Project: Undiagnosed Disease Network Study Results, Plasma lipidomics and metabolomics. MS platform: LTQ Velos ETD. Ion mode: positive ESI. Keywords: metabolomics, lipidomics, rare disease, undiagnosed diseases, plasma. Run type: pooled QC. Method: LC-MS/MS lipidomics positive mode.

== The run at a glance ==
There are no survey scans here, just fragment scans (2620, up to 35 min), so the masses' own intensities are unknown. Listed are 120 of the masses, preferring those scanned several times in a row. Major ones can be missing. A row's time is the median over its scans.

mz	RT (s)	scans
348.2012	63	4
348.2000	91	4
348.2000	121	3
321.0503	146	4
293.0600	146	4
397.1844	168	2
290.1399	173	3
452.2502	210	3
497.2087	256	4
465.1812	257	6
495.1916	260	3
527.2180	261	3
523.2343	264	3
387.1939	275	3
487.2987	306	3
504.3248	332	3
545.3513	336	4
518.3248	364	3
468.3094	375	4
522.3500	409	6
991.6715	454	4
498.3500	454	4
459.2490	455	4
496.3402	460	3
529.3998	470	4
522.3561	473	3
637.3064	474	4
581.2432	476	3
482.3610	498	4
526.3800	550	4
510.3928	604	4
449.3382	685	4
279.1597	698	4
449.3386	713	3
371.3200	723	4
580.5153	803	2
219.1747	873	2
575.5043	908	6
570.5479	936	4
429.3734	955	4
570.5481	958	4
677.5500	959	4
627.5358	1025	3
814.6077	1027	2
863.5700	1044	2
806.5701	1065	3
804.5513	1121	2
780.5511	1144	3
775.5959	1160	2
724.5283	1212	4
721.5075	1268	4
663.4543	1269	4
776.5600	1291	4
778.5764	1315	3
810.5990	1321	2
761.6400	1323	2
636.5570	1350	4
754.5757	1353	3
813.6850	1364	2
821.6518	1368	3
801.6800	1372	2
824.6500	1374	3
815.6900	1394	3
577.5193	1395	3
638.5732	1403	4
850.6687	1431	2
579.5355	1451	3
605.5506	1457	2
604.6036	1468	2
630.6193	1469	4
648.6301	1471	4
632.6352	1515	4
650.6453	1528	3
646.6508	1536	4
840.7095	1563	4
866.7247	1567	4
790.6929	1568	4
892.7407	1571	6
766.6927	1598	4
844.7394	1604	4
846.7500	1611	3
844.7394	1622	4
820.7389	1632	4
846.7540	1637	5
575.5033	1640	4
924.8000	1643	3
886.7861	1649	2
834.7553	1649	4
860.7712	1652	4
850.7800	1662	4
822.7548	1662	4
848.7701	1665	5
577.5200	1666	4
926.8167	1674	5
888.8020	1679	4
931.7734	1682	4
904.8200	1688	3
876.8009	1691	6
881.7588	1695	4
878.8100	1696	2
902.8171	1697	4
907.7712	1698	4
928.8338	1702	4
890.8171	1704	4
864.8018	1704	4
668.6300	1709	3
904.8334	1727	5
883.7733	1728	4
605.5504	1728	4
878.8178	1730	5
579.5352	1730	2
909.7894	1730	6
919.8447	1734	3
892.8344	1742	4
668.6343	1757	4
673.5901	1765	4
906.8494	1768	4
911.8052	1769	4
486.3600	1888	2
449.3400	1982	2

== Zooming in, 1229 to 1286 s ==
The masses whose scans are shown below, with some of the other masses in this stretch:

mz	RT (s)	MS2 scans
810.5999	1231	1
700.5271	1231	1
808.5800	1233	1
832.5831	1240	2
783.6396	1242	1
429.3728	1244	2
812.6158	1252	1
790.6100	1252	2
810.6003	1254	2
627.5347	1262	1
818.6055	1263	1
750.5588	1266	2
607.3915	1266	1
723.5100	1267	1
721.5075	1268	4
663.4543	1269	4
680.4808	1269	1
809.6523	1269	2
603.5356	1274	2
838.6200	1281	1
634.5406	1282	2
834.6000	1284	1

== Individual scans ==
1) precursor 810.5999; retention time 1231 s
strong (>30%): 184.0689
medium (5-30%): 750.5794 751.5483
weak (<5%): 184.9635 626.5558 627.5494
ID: Best ion formula, uncertain: C46H85NO8P+.

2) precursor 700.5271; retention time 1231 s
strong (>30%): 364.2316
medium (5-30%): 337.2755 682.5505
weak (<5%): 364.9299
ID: Best ion formula, uncertain: C39H75NO7P+. Estimated probability 0.83. Likely class: Glycerophospholipids.

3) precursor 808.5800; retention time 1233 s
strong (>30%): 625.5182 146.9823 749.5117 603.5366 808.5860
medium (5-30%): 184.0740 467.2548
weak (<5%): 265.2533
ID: Best ion formula, uncertain: C44H84NNaO8P+. Estimated probability 0.64. Likely class: Glycerophospholipids.

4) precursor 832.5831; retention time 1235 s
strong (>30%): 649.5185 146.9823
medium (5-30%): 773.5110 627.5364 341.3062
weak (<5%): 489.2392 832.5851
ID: A weak lead: PC 38:4, C46H84NO8P, [M+Na]+. Estimated probability 0.50.

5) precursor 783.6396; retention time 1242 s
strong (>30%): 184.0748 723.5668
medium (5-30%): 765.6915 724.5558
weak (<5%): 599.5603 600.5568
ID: sphingomyelin; SM 40:3;O2; C45H87N2O6P; [M+H]+.

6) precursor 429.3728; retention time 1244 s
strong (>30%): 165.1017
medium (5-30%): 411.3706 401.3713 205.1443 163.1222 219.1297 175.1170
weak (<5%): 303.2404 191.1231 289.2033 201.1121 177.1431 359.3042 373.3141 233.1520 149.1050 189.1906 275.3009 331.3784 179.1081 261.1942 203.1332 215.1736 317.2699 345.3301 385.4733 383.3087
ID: Composition C29H49O2+; not identified further. A better scan would help confirm this. Much of the strong signal is not assigned to this ion.

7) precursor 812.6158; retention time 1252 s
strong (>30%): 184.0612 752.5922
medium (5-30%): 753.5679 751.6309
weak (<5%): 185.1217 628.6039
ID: Ion C46H87NO8P+, likely [M+H]+ of C46H86NO8P; structure open. A better scan would help confirm this. Estimated probability 0.79.

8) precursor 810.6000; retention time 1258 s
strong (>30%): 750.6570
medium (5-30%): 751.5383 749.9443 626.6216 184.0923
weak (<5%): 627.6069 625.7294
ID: Best ion formula, uncertain: C46H85NO8P+. Much of the strong signal is not assigned to this ion.

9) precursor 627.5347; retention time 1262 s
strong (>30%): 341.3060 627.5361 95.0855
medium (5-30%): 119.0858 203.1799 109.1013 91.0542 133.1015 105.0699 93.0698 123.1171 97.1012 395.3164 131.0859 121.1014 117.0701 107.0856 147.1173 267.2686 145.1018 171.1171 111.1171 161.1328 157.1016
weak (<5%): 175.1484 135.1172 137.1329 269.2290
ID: Ion C41H71O4+, likely [M+H-H2O]+ of C41H72O5; structure open. Estimated probability 0.95. Likely class: Glycerolipids.

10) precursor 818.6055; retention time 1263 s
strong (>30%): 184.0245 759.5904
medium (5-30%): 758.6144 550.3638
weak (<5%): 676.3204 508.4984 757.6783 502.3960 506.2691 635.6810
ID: Best ion formula, uncertain: C48H85NO7P+. A better scan would help confirm this.

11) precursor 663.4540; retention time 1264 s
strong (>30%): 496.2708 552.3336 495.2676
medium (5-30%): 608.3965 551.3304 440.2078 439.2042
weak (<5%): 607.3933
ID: Likely Tris(2,4-di-tert-butylphenyl)phosphate, CC(C)(C)c1ccc(OP(=O)(Oc2ccc(C(C)(C)C)cc2C(C)(C)C)Oc2ccc(C(C)(C)C)cc2C(C)(C)C)c(C(C)(C)C)c1 (C42H63O4P, [M+H]+).

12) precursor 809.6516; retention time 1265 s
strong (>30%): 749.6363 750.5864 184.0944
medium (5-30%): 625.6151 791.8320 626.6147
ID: Best ion formula, uncertain: C47H90N2O6P+. A better scan would help confirm this.

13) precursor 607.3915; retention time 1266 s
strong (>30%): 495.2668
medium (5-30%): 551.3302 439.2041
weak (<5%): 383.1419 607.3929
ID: Ion C38H56O4P+, likely [M+H]+ of C38H55O4P; structure open. Estimated probability 0.88. Likely class: Organic phosphoric acids and derivatives.
Candidates for C38H55O4P [M+H]+, with the chance of each: CC(C)(C)c1ccc(OP(=O)(Oc2ccc(C(C)(C)C)cc2C(C)(C)C)Oc2ccc(C(C)(C)C)cc2C(C)(C)C)cc1 (in silico), p=16% | (2-tert-butylphenyl) bis(2,4-ditert-butylphenyl) phosphate, CC(C)(C)c1ccc(OP(=O)(Oc2ccccc2C(C)(C)C)Oc2ccc(C(C)(C)C)cc2C(C)(C)C)c(C(C)(C)C)c1, p=4% | other, p=80%

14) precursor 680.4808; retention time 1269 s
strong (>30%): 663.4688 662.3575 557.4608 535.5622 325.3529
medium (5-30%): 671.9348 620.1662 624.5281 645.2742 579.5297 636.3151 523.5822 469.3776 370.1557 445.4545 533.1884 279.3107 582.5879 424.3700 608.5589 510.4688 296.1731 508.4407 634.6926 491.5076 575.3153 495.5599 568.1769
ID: Comes out with scan 11, and the two masses fit one molecule, C42H63O4P, as [M+H]+ there and [M+NH4]+ here. The ion is then C42H67NO4P+.

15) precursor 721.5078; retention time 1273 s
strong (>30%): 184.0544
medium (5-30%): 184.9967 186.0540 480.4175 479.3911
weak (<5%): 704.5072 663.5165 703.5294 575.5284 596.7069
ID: Best ion formula, uncertain: C38H73O12+. A better scan would help confirm this. Much of the strong signal is not assigned to this ion.

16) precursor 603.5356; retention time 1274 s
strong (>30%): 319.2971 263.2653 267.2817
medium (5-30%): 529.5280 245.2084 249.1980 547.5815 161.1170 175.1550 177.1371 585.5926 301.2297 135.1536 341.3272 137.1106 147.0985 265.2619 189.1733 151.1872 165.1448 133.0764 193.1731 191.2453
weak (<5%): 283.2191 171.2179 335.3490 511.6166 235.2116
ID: Best ion formula, uncertain: C39H71O4+.

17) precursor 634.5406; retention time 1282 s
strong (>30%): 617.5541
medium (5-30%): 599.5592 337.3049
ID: Best ion formula, uncertain: C39H72NO5+. Much of the strong signal is not assigned to this ion.

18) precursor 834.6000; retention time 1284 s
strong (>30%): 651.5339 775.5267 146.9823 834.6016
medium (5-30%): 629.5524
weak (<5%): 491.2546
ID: Best ion formula, uncertain: C46H86NNaO8P+. Estimated probability 0.59. Likely class: Glycerophospholipids.

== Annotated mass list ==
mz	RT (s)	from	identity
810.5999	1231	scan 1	tentatively C46H85NO8P+
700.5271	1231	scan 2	tentatively C39H75NO7P+
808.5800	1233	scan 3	tentatively C44H84NNaO8P+
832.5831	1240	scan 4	tentatively PC 38:4, C46H84NO8P [M+Na]+
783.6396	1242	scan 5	SM 40:3;O2, C45H87N2O6P [M+H]+
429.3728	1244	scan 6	probably C29H49O2+ (the spectrum may be mixed)
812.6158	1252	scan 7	probably C46H86NO8P [M+H]+
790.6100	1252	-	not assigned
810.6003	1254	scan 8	tentatively C46H85NO8P+ (the spectrum may be mixed)
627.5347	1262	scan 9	probably C41H72O5 [M+H-H2O]+
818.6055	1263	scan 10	tentatively C48H85NO7P+
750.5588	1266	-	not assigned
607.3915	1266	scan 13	probably C38H55O4P [M+H]+
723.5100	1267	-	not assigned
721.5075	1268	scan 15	tentatively C38H73O12+ (the spectrum may be mixed)
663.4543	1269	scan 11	likely Tris(2,4-di-tert-butylphenyl)phosphate, C42H63O4P [M+H]+, usually a lab contaminant
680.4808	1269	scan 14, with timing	probably [M+NH4]+ of the molecule that gives 663.4543 (likely Tris(2,4-di-tert-butylphenyl)phosphate), usually a lab contaminant
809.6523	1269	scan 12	tentatively C47H90N2O6P+
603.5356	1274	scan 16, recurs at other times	tentatively C39H71O4+ (perhaps background, or a peak's tail)
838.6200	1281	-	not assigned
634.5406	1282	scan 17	tentatively C39H72NO5+ (the spectrum may be mixed)
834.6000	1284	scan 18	tentatively C46H86NNaO8P+

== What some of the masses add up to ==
- At 1269 s, 2 masses probably come from one molecule, likely Tris(2,4-di-tert-butylphenyl)phosphate (C42H63O4P), usually a lab contaminant: 663.4543 [M+H]+ and 680.4808 [M+NH4]+.